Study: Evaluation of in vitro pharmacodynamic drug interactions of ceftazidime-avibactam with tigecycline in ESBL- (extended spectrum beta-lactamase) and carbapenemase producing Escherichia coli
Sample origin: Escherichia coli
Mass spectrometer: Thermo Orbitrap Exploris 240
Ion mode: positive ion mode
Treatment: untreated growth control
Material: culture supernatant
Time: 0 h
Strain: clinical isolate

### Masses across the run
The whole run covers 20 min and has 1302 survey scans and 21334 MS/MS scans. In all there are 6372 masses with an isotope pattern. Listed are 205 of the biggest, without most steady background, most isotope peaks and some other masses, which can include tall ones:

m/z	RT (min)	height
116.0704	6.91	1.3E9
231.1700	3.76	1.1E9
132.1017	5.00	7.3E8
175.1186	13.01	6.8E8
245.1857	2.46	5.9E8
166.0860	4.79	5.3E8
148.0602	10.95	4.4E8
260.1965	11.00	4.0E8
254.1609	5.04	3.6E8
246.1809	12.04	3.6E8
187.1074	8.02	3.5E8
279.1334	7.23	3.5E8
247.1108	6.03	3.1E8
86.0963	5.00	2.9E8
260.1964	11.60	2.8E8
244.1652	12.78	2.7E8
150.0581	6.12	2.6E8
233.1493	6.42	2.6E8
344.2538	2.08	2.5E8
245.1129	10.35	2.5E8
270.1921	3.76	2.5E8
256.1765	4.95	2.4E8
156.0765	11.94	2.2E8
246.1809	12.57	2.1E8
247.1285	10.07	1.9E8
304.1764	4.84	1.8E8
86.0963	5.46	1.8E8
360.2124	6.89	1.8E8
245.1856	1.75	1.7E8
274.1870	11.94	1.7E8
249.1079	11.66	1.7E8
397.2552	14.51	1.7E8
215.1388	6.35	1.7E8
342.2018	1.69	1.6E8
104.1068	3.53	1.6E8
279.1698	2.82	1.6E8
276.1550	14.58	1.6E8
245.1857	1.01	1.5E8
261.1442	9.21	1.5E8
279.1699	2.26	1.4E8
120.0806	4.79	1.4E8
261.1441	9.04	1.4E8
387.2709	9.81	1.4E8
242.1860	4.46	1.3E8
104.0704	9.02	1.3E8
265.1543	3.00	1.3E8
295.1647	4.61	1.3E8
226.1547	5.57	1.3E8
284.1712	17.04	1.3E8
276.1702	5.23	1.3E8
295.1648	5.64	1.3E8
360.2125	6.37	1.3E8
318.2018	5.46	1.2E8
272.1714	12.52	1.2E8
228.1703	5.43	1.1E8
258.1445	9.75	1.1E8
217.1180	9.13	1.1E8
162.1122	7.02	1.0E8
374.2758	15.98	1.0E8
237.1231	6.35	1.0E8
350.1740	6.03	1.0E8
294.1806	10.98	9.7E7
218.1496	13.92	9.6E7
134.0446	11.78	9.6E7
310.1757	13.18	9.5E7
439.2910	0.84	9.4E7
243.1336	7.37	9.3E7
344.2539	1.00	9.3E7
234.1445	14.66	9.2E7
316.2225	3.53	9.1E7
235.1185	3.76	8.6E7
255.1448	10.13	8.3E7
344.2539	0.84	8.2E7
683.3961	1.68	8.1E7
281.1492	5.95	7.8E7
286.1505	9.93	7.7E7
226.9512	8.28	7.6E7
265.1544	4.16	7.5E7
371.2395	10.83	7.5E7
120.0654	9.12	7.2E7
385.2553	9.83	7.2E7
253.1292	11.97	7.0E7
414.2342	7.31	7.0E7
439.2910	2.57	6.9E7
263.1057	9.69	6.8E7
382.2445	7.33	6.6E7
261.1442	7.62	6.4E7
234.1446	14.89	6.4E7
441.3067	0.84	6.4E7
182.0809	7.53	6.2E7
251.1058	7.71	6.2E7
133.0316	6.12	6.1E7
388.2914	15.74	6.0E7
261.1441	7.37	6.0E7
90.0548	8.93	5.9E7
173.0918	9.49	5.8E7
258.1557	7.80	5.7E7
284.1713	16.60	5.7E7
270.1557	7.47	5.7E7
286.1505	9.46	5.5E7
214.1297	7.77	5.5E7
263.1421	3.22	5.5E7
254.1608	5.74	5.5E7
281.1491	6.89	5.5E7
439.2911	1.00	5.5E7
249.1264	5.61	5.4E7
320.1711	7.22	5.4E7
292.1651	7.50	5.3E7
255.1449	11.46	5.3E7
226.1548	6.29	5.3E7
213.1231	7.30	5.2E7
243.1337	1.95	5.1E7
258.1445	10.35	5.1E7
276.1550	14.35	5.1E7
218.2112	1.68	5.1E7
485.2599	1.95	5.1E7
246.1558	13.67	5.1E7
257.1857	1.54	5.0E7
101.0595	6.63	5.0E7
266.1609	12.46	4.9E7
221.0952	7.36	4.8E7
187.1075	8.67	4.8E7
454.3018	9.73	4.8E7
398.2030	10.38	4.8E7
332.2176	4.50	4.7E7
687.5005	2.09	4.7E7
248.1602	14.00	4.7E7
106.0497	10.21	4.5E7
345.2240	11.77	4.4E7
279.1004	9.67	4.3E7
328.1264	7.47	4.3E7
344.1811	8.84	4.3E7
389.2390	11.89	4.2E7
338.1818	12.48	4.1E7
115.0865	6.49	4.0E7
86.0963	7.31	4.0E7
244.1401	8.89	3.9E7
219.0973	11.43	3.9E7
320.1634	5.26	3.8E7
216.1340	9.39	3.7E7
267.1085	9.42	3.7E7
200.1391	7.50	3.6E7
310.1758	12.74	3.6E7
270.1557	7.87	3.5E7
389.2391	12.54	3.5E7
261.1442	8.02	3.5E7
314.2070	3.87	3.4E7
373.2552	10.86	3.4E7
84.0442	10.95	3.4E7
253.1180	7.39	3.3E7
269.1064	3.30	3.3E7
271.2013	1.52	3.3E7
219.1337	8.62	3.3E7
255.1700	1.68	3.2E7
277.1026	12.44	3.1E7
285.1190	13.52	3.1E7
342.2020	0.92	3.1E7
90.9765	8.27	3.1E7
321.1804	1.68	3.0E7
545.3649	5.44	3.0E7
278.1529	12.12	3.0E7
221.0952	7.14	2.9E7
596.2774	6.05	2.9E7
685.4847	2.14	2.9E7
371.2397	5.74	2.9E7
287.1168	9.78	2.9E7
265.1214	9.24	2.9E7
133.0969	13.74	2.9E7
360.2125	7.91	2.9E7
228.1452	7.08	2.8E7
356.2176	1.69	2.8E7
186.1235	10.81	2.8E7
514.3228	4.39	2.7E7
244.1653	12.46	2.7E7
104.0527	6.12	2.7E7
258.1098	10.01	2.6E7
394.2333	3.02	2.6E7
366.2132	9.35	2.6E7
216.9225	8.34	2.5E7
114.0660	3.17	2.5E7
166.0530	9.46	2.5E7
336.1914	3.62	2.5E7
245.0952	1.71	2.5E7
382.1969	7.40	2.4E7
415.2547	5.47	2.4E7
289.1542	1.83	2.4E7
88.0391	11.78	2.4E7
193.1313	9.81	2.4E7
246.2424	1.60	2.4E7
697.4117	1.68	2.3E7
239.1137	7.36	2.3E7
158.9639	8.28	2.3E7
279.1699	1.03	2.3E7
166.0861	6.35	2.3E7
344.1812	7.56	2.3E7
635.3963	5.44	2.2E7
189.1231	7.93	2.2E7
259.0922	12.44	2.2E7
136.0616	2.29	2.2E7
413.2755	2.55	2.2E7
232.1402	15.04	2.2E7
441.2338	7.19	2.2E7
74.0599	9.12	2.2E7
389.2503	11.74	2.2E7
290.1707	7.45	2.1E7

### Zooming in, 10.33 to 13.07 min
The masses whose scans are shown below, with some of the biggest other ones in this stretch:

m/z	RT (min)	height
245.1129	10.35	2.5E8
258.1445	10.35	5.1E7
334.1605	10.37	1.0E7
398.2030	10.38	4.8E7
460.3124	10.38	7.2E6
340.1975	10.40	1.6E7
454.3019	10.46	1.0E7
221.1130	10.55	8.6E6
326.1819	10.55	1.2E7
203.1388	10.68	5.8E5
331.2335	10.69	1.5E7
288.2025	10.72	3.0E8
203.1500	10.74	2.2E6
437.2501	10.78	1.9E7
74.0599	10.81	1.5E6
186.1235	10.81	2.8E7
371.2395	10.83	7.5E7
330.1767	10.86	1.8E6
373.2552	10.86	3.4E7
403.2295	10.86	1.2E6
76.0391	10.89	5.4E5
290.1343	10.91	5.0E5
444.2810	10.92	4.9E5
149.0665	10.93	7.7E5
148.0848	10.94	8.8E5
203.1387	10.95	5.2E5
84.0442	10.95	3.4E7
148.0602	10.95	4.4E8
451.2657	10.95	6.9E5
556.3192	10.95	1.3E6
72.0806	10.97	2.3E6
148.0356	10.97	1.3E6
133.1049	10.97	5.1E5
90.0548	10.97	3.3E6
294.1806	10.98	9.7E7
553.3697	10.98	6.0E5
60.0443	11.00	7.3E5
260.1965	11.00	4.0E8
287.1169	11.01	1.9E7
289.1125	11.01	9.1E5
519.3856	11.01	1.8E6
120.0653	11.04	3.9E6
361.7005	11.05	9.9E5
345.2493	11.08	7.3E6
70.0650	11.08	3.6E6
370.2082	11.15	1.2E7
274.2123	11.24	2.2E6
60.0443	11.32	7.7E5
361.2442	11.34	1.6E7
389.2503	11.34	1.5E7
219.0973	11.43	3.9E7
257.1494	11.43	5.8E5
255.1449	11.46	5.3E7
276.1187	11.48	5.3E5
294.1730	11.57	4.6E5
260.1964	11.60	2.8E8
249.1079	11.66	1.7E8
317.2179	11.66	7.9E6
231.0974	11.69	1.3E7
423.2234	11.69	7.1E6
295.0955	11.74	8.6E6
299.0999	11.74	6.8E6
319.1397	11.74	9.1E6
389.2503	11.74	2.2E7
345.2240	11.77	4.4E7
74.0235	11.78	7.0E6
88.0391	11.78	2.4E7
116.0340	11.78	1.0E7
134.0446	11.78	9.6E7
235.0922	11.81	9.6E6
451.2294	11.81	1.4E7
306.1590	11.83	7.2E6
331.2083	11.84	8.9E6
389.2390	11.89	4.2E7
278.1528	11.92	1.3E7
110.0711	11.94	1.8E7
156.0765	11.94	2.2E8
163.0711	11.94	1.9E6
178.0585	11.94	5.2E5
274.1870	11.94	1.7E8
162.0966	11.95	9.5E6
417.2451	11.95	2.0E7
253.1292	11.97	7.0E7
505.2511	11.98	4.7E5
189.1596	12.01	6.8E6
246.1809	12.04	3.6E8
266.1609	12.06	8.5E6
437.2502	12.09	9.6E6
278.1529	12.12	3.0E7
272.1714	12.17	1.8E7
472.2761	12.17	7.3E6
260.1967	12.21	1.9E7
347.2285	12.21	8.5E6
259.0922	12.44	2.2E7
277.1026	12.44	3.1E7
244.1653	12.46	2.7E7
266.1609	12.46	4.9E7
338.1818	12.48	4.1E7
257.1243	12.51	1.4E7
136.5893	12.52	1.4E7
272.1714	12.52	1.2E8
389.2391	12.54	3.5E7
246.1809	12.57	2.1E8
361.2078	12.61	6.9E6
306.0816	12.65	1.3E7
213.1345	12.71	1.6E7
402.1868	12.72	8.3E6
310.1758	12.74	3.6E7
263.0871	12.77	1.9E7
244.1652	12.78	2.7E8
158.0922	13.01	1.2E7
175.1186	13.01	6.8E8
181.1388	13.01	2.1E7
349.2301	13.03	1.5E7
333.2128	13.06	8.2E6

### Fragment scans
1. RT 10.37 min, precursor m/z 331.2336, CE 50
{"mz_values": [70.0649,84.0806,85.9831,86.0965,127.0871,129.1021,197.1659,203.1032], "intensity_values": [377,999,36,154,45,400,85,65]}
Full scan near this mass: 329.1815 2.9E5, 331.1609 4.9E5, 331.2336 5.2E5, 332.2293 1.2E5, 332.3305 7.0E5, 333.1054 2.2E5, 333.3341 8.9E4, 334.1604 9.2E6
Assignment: Likely formula C15H30N4O4 ([M+H]+, ion C15H31N4O4+).
Peak assignments: 203.1032 = C8H15N2O4+; 129.1021 = C6H13N2O+; 127.0871 = C6H11N2O+; 86.0965 = C5H12N+; 84.0806 = C5H10N+; 70.0649 = C4H8N+
Ranked candidates for C15H30N4O4 [M+H]+: Lys-Ile-Ala, CCC(C)C(NC(=O)C(N)CCCCN)C(=O)NC(C)C(=O)O 0.18; Lys-Leu-Ala, CC(C)CC(NC(=O)C(N)CCCCN)C(=O)NC(C)C(=O)O 0.04; not listed 0.78

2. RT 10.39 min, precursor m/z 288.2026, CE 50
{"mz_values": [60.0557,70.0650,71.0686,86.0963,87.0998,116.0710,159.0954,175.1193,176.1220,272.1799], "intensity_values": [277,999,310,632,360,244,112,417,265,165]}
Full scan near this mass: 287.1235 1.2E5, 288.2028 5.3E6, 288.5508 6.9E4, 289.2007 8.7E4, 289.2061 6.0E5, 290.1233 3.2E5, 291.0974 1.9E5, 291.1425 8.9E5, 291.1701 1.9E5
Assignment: Tentatively isoleucylarginine, CCC(C)C(N)C(=O)NC(CCCN=C(N)N)C(=O)O or a related isomer (C12H25N5O3, [M+H]+).
Peak assignments: 175.1193 = C6H15N4O2+; 116.0710 = C5H10NO2+; 86.0963 = C5H12N+; 70.0650 = C4H8N+

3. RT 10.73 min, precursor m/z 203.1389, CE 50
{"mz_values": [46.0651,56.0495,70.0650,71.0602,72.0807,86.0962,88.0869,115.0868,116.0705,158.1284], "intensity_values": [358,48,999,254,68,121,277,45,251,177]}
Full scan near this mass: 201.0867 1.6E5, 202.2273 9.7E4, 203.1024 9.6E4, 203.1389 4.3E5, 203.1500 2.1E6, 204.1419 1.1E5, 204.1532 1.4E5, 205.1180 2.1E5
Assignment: C9H18N2O3, [M+H]+: CC(=O)NCCCCNC(C)C(=O)O or an isomer (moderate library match).
Peak assignments: 116.0705 = C5H10NO2+ (C4H9NO lost); 115.0868 = C5H11N2O+ (C4H8O2 lost); 72.0807 = C4H10N+; 71.0602 = C3H7N2+; 70.0650 = C4H8N+

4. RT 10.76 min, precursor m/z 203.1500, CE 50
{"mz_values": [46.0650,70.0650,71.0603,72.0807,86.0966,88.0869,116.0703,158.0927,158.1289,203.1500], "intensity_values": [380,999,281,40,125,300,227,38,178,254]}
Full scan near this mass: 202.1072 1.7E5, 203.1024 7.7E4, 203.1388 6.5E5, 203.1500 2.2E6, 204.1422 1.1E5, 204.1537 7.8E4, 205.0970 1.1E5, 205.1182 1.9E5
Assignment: Likely formula C8H18N4O2 ([M+H]+, ion C8H19N4O2+).
Peak assignments: 203.1500 = C8H19N4O2+ (precursor); 158.1289 = C7H16N3O+ (CH3NO lost); 116.0703 = C5H10NO2+ (C3H9N3 lost); 88.0869 = C3H10N3+; 86.0966 = C5H12N+; 72.0807 = C4H10N+; 71.0603 = C3H7N2+; 70.0650 = C4H8N+; 46.0650 = C2H8N+

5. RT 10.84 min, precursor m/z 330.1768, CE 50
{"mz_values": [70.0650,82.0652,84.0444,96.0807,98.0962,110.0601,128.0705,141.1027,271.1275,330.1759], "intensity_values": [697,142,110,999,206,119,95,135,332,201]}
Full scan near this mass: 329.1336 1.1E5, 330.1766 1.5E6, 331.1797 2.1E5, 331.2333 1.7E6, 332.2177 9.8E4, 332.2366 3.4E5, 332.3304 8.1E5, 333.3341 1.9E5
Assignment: Likely formula C13H23N5O5 ([M+H]+, ion C13H24N5O5+).
Peak assignments: 330.1759 = C13H24N5O5+ (precursor); 271.1275 = C10H17N5O4+•; 141.1027 = C7H13N2O+; 128.0705 = C6H10NO2+; 110.0601 = C6H8NO+; 98.0962 = C6H12N+; 96.0807 = C6H10N+; 84.0444 = C4H6NO+; 82.0652 = C5H8N+; 70.0650 = C4H8N+

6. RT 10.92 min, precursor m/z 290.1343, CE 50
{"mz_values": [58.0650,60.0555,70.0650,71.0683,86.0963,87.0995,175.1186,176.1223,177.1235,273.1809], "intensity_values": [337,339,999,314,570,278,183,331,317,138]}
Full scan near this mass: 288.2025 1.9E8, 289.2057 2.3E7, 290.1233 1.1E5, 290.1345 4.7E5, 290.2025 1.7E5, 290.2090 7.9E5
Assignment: Likely formula C11H19N3O6 ([M+H]+, ion C11H20N3O6+). The spectrum may be mixed.
Peak assignments: 177.1235 = C7H17N2O3+; 86.0963 = C5H12N+; 70.0650 = C4H8N+; 58.0650 = C3H8N+

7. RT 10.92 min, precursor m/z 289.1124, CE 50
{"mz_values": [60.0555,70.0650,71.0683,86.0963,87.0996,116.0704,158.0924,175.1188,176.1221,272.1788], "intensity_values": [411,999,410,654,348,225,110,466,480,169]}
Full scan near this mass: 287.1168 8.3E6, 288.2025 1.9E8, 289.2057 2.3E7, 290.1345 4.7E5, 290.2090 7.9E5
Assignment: By mass alone: 158.0924 C6H12N3O2+, 116.0704 C5H10NO2+, 86.0963 C5H12N+, 70.0650 C4H8N+. The spectrum may be mixed.

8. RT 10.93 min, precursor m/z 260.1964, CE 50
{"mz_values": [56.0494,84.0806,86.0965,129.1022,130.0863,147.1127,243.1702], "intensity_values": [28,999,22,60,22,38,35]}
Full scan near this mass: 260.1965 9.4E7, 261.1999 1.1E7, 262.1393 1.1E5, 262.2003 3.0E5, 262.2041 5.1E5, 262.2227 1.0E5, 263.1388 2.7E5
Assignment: Putatively H-Lys-Leu-OH (C12H25N3O3, [M+H]+): CC(C)CC(NC(=O)C(N)CCCCN)C(=O)O A positional isomer or stereoisomer could give the same spectrum.
Peak assignments: 243.1702 = C12H23N2O3+ (NH3 lost); 147.1127 = C6H15N2O2+; 130.0863 = C6H12NO2+; 129.1022 = C6H13N2O+; 86.0965 = C5H12N+; 84.0806 = C5H10N+; 56.0494 = C3H6N+

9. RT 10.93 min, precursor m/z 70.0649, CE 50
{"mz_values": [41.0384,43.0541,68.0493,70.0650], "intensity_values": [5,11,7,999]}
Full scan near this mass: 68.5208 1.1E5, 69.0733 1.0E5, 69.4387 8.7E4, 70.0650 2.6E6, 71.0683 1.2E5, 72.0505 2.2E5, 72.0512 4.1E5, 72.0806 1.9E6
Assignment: Ion formula C4H8N+; adduct and structure open. May be an in-source fragment.
Peak assignments: 70.0650 = C4H8N+ (precursor); 43.0541 = C3H7+ (HCN lost); 41.0384 = C3H5+ (CH3N lost)

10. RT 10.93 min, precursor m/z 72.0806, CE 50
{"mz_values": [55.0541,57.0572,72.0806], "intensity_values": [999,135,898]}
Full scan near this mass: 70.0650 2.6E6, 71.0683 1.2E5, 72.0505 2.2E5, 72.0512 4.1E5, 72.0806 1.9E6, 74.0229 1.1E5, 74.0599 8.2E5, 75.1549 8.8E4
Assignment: Ion formula C4H10N+; adduct and structure open. May be an in-source fragment.
Peak assignments: 72.0806 = C4H10N+ (precursor); 55.0541 = C4H7+ (NH3 lost)

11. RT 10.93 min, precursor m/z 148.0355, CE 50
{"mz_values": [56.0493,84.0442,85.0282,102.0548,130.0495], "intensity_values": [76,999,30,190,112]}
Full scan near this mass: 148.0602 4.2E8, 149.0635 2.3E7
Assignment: By mass alone: 84.0442 C4H6NO+, 56.0493 C3H6N+. The spectrum may be mixed.

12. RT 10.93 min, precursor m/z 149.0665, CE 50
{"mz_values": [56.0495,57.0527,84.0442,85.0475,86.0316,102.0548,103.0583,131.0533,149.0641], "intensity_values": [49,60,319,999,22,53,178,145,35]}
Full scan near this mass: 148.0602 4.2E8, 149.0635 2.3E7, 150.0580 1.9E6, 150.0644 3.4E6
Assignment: By mass alone: 102.0548 C4H8NO2+, 84.0442 C4H6NO+. The spectrum may be mixed.

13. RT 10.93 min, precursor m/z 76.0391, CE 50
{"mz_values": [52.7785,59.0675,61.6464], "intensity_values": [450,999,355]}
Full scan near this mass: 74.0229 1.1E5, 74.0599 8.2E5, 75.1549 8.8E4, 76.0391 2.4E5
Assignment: Tentative composition C2H6NO2+. A better scan would help confirm this. Some main peaks are unassigned, so the spectrum may be mixed.

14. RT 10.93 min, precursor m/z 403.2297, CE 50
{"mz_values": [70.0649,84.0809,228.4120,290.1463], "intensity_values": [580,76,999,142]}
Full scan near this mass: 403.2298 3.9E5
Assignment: Ion formula C16H31N6O6+; adduct and structure open. A better scan would help confirm this. Some main peaks are unassigned, so the spectrum may be mixed.

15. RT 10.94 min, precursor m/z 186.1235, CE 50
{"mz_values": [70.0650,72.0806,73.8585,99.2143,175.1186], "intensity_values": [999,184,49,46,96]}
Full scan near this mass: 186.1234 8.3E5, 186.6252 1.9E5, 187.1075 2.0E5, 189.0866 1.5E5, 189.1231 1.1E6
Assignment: Reads as multiply charged ion. This ion alone may not settle the call.

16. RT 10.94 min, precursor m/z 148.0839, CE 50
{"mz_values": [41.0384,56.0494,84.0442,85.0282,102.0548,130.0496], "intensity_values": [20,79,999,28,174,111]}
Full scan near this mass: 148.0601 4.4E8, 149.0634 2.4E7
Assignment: By mass alone: 102.0548 C4H8NO2+, 56.0494 C3H6N+. The spectrum may be mixed.

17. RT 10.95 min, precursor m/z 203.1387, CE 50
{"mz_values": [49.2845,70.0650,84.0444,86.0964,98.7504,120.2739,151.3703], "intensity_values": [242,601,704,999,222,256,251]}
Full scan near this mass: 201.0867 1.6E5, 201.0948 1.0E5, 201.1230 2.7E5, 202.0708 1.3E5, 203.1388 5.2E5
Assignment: Ion formula C9H19N2O3+; adduct and structure open.
Peak assignments: 86.0964 = C5H12N+; 84.0444 = C4H6NO+; 70.0650 = C4H8N+
Ranked candidates for C9H18N2O3 [M+H]+: Leu-ala, CC(C)CC(N)C(=O)NC(C)C(=O)O 0.08; H-ile-ala-oh, CCC(C)C(N)C(=O)NC(C)C(=O)O 0.04; Ala-Ile, CCC(C)C(NC(=O)C(C)N)C(=O)O 0.03; not listed 0.85

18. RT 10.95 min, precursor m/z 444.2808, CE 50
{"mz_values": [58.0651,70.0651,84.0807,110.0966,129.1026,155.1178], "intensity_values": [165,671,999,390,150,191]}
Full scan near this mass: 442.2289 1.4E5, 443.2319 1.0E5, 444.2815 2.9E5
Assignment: Tentative formulas, best first: C20H38N5O6+ 0.67. The first would be C20H37N5O6 as [M+H]+. Under C20H38N5O6+: assigned ions: 155.1178 C8H15N2O+, 129.1026 C6H13N2O+, 110.0966 C7H12N+, 84.0807 C5H10N+, 70.0651 C4H8N+, 58.0651 C3H8N+.

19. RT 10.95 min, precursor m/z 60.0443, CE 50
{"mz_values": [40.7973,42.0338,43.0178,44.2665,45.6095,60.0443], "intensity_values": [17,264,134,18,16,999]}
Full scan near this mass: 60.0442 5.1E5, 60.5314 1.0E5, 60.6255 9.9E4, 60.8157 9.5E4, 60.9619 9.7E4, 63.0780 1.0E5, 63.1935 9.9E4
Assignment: Ion formula C2H6NO+; adduct and structure open. May be an in-source fragment.
Peak assignments: 60.0443 = C2H6NO+ (precursor); 43.0178 = C2H3O+ (NH3 lost); 42.0338 = C2H4N+ (H2O lost)

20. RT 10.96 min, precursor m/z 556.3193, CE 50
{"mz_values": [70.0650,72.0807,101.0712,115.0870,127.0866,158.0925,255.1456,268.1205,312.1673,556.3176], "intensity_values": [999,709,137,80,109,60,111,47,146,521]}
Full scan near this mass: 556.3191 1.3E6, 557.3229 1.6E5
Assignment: Likely formula C23H41N9O7 ([M+H]+, ion C23H42N9O7+). Likely class: Polypeptides.
Peak assignments: 556.3176 = C23H42N9O7+ (precursor); 255.1456 = C11H19N4O3+; 158.0925 = C6H12N3O2+; 127.0866 = C6H11N2O+; 115.0870 = C5H11N2O+; 101.0712 = C4H9N2O+; 72.0807 = C4H10N+; 70.0650 = C4H8N+

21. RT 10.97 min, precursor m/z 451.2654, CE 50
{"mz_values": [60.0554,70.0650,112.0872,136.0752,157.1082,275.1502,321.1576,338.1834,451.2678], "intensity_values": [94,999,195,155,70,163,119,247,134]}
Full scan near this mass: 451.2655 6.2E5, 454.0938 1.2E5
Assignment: Tentatively Arg-Tyr-Ile, CCC(C)C(NC(=O)C(Cc1ccc(O)cc1)NC(=O)C(N)CCCN=C(N)N)C(=O)O or a related isomer (C21H34N6O5, [M+H]+). Likely class: Polypeptides.
Peak assignments: 451.2678 = C21H35N6O5+ (precursor); 338.1834 = C17H26N2O5+•; 275.1502 = C14H19N4O2+; 157.1082 = C6H13N4O+; 136.0752 = C8H10NO+; 112.0872 = C5H10N3+; 70.0650 = C4H8N+

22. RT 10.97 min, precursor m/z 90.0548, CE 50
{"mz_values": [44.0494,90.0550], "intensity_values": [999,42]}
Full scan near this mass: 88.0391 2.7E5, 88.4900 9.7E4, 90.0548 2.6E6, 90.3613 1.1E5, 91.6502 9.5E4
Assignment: Likely formula C3H7NO2 ([M+H]+, ion C3H8NO2+). A better scan would help confirm this.
Peak assignments: 90.0550 = C3H8NO2+ (precursor); 44.0494 = C2H6N+ (CH2O2 lost)
Ranked candidates for C3H7NO2 [M+H]+: Alanine, CC(N)C(=O)O 0.31; Sarcosine, CNCC(=O)O 0.03; beta-Alanine, NCCC(=O)O 0.03; not listed 0.63

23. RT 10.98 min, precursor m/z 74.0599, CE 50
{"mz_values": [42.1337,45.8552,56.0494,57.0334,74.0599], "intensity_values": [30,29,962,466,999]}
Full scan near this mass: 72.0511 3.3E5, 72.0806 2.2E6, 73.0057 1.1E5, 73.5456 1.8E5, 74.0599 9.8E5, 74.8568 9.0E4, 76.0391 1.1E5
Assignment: Likely formula C3H7NO ([M+H]+, ion C3H8NO+).
Peak assignments: 74.0599 = C3H8NO+ (precursor); 57.0334 = C3H5O+ (NH3 lost); 56.0494 = C3H6N+ (H2O lost)
Ranked candidates for C3H7NO [M+H]+: Aminoacetone, CC(=O)CN 0.39; Propanamide, CCC(N)=O 0.09; 2-aminoprop-2-en-1-ol, C=C(N)CO 0.03; not listed 0.49

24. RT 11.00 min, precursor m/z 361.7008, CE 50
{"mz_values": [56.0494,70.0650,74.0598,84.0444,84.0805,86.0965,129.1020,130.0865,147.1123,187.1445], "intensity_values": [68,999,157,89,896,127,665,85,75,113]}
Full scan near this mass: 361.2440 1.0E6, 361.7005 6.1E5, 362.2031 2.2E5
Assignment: By mass alone: 147.1123 C6H15N2O2+, 130.0865 C6H12NO2+, 129.1020 C6H13N2O+, 86.0965 C5H12N+, 84.0805 C5H10N+, 84.0444 C4H6NO+, 74.0598 C3H8NO+, 70.0650 C4H8N+, 56.0494 C3H6N+. The spectrum may be mixed.

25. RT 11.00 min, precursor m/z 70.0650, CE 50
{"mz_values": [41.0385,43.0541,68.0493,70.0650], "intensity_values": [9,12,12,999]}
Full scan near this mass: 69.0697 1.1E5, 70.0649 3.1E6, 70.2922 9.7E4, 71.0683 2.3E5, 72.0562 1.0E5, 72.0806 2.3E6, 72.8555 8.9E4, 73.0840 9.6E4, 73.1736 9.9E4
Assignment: Ion formula C4H8N+; adduct and structure open. May be an in-source fragment.
Peak assignments: 70.0650 = C4H8N+ (precursor); 43.0541 = C3H7+ (HCN lost); 41.0385 = C3H5+ (CH3N lost)

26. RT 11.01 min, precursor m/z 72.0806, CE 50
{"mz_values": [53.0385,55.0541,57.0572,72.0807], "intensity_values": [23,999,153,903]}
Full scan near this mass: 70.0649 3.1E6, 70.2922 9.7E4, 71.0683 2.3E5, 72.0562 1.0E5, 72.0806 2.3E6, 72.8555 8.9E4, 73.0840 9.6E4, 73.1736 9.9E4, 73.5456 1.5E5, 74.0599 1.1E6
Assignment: Ion formula C4H10N+; adduct and structure open. May be an in-source fragment.
Peak assignments: 72.0807 = C4H10N+ (precursor); 55.0541 = C4H7+ (NH3 lost)

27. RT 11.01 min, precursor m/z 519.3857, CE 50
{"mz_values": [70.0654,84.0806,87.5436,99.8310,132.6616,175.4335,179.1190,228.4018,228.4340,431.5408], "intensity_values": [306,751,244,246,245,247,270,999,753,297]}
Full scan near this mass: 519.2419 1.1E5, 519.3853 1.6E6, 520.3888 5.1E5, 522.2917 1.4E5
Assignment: Appears at about the same time as scan 8, and the two masses fit one molecule, C12H25N3O3, as [M+H]+ there and [2M+H]+ here. So this ion is probably C24H51N6O6+.

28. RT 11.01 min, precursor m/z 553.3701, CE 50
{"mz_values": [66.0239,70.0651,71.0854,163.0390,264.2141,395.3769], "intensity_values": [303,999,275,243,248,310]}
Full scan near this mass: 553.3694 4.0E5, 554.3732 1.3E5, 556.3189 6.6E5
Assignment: By mass alone: 71.0854 C5H11+, 70.0651 C4H8N+.

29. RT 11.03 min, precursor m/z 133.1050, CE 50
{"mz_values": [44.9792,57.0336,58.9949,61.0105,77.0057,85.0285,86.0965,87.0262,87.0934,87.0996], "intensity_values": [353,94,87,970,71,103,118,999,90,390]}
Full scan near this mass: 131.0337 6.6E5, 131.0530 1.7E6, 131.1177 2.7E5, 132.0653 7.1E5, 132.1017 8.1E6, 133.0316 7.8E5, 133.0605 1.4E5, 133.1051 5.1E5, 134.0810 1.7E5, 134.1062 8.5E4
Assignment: Ion formula C6H14NO2+; adduct and structure open. What was isolated is the M+1 isotope of that ion. The spectrum may be mixed.

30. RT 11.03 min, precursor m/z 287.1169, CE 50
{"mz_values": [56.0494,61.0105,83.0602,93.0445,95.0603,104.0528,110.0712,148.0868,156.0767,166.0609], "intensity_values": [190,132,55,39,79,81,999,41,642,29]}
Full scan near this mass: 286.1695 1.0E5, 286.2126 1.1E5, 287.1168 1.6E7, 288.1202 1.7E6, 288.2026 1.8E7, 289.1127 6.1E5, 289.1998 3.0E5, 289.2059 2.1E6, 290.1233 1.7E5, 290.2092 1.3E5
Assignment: Likely methionylhistidine, CSCCC(N)C(=O)NC(Cc1cnc[nH]1)C(=O)O or a close isomer (C11H18N4O3S, [M+H]+). Likely class: Carboxylic acids and derivatives.
Peak assignments: 156.0767 = C6H10N3O2+; 148.0868 = C8H10N3+; 110.0712 = C5H8N3+; 104.0528 = C4H10NS+; 95.0603 = C5H7N2+; 83.0602 = C4H7N2+; 61.0105 = C2H5S+; 56.0494 = C3H6N+

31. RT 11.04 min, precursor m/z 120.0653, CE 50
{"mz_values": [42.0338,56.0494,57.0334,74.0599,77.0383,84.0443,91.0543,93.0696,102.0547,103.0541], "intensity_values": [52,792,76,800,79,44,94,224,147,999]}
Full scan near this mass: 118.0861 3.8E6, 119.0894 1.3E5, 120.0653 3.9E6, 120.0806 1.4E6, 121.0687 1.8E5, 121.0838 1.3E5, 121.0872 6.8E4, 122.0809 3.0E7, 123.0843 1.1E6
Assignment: Ion formula C4H10NO3+; adduct and structure open. Likely class: Carboxylic acids and derivatives.
Peak assignments: 102.0547 = C4H8NO2+ (H2O lost); 84.0443 = C4H6NO+ (2 H2O lost); 74.0599 = C3H8NO+ (CH2O2 lost); 57.0334 = C3H5O+ (CH5NO2 lost); 56.0494 = C3H6N+ (CH2O2 + H2O lost); 42.0338 = C2H4N+ (C2H6O3 lost)

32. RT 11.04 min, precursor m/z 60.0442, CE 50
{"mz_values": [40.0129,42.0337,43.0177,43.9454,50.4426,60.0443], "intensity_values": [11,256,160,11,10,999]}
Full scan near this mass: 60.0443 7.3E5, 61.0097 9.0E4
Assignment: Ion formula C2H6NO+; adduct and structure open. May be an in-source fragment.
Peak assignments: 60.0443 = C2H6NO+ (precursor); 43.0177 = C2H3O+ (NH3 lost); 42.0337 = C2H4N+ (H2O lost)

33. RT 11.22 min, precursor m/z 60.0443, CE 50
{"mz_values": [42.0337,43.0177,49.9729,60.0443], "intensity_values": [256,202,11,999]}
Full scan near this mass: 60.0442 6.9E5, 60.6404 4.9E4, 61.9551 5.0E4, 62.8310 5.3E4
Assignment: Ion formula C2H6NO+; adduct and structure open. May be an in-source fragment.
Peak assignments: 60.0443 = C2H6NO+ (precursor); 43.0177 = C2H3O+ (NH3 lost); 42.0337 = C2H4N+ (H2O lost)

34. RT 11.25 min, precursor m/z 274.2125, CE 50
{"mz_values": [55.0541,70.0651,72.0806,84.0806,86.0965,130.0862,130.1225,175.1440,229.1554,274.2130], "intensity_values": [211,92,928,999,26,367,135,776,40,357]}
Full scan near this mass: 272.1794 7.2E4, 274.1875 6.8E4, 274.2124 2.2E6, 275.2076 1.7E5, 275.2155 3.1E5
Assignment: Likely formula C13H27N3O3 ([M+H]+, ion C13H28N3O3+).
Peak assignments: 274.2130 = C13H28N3O3+ (precursor); 229.1554 = C11H21N2O3+ (C2H7N lost); 175.1440 = C8H19N2O2+ (C5H9NO lost); 130.1225 = C7H16NO+; 130.0862 = C6H12NO2+; 84.0806 = C5H10N+; 72.0806 = C4H10N+; 70.0651 = C4H8N+; 55.0541 = C4H7+
Ranked candidates for C13H27N3O3 [M+H]+: CC(C)C(NC(=O)C(N)CCCCN(C)C)C(=O)O (in silico) 0.20; not listed 0.80

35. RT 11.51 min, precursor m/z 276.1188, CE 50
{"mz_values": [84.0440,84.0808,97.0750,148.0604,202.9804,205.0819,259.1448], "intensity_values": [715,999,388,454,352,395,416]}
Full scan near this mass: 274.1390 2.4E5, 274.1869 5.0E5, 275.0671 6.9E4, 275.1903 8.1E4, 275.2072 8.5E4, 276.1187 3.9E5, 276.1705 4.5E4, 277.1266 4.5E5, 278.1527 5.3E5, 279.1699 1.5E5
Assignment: Likely formula C10H17N3O6 ([M+H]+, ion C10H18N3O6+). A better scan would help confirm this.
Peak assignments: 205.0819 = C7H13N2O5+ (C3H5NO lost); 148.0604 = C5H10NO4+; 97.0750 = C5H9N2+; 84.0808 = C5H10N+; 84.0440 = C4H6NO+

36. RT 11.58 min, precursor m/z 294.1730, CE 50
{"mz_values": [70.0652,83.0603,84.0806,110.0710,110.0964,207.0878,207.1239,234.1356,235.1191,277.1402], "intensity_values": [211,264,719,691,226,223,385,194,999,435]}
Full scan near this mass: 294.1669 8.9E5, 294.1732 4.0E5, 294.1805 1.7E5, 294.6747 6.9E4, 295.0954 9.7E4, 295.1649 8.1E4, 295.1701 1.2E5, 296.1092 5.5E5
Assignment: By mass alone: 110.0964 C7H12N+, 110.0710 C5H8N3+, 84.0806 C5H10N+, 83.0603 C4H7N2+, 70.0652 C4H8N+. The spectrum may be mixed.

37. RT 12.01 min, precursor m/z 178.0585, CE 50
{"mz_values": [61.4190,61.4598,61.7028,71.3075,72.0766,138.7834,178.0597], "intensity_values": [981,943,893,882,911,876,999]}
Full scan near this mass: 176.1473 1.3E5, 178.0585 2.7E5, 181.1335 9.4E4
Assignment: Ion formula C6H9N3NaO2+; adduct and structure open. This ion alone may not settle the call. Some main peaks are unassigned, so the spectrum may be mixed.

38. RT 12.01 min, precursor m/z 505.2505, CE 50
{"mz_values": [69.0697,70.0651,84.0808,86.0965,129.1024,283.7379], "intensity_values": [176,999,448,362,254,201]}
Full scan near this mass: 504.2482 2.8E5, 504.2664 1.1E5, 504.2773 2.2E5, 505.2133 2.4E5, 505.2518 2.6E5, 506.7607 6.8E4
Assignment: Likely formula C21H37N5O7S ([M+H]+, ion C21H38N5O7S+). What was isolated is the M+1 isotope of that ion.

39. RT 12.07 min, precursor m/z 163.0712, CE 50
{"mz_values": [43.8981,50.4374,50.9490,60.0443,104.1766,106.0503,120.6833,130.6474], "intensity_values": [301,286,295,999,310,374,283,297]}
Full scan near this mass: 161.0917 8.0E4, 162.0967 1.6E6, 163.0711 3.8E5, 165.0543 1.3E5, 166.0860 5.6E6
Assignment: Likely formula C5H10N2O4 ([M+H]+, ion C5H11N2O4+). Some main peaks are unassigned, so the spectrum may be mixed.

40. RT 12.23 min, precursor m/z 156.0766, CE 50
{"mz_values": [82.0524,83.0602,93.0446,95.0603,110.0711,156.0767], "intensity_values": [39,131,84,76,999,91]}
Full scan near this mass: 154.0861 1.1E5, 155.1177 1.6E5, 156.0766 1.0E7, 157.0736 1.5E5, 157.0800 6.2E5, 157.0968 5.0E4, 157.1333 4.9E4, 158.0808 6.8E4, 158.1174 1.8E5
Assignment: Putatively histidine (C6H9N3O2, [M+H]+): NC(Cc1cnc[nH]1)C(=O)O.
Peak assignments: 156.0767 = C6H10N3O2+ (precursor); 110.0711 = C5H8N3+ histidine immonium; 95.0603 = C5H7N2+ (CH3NO2 lost); 93.0446 = C5H5N2+ (CH5NO2 lost); 83.0602 = C4H7N2+ (C2H3NO2 lost)

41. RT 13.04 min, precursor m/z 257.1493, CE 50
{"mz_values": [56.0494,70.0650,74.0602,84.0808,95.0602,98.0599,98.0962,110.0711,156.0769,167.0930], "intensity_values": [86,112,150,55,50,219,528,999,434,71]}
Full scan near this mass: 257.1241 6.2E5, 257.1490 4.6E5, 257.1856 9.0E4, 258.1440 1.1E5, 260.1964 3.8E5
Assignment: Tentative composition C12H21N2O4+. A better scan would help confirm this. The spectrum may be mixed.

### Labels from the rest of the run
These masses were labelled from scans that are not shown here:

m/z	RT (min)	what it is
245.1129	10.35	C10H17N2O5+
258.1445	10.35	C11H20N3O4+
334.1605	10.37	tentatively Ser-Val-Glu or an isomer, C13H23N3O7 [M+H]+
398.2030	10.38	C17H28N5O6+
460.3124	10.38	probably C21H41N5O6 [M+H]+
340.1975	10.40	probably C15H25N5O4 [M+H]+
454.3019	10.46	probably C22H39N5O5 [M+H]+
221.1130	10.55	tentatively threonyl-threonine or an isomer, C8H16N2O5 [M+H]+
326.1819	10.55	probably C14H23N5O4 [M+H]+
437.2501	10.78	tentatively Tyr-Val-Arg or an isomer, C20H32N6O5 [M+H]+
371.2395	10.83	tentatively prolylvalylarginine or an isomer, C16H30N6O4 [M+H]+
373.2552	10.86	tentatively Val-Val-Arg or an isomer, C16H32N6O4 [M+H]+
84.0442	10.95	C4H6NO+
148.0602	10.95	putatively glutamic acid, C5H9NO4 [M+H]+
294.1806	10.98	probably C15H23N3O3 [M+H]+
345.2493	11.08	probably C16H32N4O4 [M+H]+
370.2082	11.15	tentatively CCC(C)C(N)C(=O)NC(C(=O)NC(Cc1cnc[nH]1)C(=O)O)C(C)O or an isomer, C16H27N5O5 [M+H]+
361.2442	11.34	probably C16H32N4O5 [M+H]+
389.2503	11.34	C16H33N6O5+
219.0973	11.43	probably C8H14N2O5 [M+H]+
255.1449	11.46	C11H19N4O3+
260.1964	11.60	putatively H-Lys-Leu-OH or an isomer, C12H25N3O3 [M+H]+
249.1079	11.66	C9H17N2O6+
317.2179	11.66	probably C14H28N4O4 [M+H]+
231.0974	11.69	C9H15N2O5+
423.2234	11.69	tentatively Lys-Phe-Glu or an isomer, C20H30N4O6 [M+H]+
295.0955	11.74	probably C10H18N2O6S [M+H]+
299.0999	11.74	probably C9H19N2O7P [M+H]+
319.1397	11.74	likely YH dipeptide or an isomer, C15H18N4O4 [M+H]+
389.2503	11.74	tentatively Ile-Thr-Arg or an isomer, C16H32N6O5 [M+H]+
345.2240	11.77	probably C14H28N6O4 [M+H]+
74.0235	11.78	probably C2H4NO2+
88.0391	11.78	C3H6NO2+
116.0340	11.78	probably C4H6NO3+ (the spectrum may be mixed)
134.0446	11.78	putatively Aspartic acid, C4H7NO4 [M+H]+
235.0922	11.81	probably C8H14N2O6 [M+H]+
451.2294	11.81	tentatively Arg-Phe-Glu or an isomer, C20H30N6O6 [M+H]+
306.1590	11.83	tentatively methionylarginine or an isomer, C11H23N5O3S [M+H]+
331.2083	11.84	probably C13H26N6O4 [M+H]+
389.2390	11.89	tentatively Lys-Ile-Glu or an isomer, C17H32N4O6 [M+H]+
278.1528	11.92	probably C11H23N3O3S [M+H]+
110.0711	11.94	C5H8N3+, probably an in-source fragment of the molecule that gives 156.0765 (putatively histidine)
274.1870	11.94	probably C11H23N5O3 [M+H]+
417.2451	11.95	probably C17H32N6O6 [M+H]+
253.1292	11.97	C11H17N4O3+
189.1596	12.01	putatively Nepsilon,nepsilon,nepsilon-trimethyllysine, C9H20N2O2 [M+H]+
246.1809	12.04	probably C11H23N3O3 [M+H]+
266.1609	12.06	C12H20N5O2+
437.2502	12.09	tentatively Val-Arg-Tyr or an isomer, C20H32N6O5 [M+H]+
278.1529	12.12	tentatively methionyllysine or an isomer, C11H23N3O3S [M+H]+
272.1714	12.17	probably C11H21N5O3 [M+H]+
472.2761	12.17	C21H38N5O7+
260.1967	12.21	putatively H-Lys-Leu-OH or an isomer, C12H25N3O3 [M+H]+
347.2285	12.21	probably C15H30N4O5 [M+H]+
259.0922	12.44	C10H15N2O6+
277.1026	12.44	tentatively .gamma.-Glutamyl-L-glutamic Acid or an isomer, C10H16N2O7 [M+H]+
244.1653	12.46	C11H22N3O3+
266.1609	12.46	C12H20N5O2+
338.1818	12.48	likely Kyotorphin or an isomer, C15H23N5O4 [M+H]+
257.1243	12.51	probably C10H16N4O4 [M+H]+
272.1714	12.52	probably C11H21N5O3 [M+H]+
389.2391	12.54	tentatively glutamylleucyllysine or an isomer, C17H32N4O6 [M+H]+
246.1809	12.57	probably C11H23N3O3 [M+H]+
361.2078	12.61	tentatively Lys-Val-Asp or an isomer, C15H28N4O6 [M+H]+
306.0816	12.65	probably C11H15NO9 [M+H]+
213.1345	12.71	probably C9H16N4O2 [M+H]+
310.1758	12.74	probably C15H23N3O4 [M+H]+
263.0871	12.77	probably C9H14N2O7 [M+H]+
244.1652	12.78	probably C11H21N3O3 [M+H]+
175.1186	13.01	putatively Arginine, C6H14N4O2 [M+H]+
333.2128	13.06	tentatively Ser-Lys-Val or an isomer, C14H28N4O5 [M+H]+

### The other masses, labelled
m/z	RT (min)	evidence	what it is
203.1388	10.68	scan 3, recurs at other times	tentatively CC(=O)NCCCCNC(C)C(=O)O or an isomer, C9H18N2O3 [M+H]+ (perhaps background, or a peak's tail)
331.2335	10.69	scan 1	probably C15H30N4O4 [M+H]+
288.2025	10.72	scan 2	tentatively isoleucylarginine or an isomer, C12H25N5O3 [M+H]+
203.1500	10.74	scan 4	probably C8H18N4O2 [M+H]+
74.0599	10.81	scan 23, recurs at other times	probably C3H7NO [M+H]+ (perhaps background, or a peak's tail)
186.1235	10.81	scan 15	probably a multiply charged ion
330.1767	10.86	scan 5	probably C13H23N5O5 [M+H]+
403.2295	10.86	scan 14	probably C16H31N6O6+ (the spectrum may be mixed)
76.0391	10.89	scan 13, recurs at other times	tentatively C2H6NO2+ (the spectrum may be mixed) (perhaps background, or a peak's tail)
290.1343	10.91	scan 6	probably C11H19N3O6 [M+H]+ (the spectrum may be mixed)
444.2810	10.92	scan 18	no label
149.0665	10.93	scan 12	no label
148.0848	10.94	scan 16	no label
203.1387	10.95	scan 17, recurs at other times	C9H19N2O3+ (perhaps background, or a peak's tail)
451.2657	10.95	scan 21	tentatively Arg-Tyr-Ile or an isomer, C21H34N6O5 [M+H]+
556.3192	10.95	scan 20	probably C23H41N9O7 [M+H]+
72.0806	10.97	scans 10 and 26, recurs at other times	C4H10N+ (perhaps background, or a peak's tail)
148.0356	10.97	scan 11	no label
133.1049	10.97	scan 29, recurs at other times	perhaps an isotope peak of C6H14NO2+ (perhaps background, or a peak's tail)
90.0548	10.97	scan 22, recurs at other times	probably C3H7NO2 [M+H]+ (perhaps background, or a peak's tail)
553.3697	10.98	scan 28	no label
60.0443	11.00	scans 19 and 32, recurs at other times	C2H6NO+ (perhaps background, or a peak's tail)
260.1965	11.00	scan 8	putatively H-Lys-Leu-OH or an isomer, C12H25N3O3 [M+H]+
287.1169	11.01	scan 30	likely methionylhistidine or an isomer, C11H18N4O3S [M+H]+
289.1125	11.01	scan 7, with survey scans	probably an isotope peak of 287.1169
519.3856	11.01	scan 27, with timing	probably [2M+H]+ of the molecule that gives 260.1965 (putatively H-Lys-Leu-OH or an isomer)
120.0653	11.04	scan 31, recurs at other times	C4H10NO3+ (perhaps background, or a peak's tail)
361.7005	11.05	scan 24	no label
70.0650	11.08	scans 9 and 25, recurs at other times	C4H8N+ (perhaps background, or a peak's tail)
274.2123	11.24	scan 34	probably C13H27N3O3 [M+H]+
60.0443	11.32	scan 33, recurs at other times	C2H6NO+ (perhaps background, or a peak's tail)
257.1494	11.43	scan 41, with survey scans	probably an isotope peak of 255.1449, and not the ion that its scan alone suggests
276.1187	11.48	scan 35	probably C10H17N3O6 [M+H]+
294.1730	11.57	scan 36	no label
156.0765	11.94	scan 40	putatively histidine, C6H9N3O2 [M+H]+
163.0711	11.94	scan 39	probably C5H10N2O4 [M+H]+ (the spectrum may be mixed)
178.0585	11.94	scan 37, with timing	probably [M+Na]+ of the molecule that gives 156.0765 (putatively histidine)
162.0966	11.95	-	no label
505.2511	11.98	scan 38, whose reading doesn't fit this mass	no label
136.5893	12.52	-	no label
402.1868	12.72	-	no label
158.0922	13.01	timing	probably [M+H-NH3]+ of the molecule that gives 175.1186 (putatively Arginine)
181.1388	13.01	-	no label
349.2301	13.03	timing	probably [2M+H]+ of the molecule that gives 175.1186 (putatively Arginine)

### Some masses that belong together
- At 11.00 min, 2 masses probably come from one molecule, putatively H-Lys-Leu-OH or an isomer (C12H25N3O3): 260.1965 [M+H]+ and 519.3856 [2M+H]+.
- At 11.94 min, 3 masses probably come from one molecule, putatively histidine (C6H9N3O2): 156.0765 [M+H]+, 178.0585 [M+Na]+ and 110.0711 fragment.
- At 13.01 min, 3 masses probably come from one molecule, putatively Arginine (C6H14N4O2): 175.1186 [M+H]+, 349.2301 [2M+H]+ and 158.0922 [M+H-NH3]+.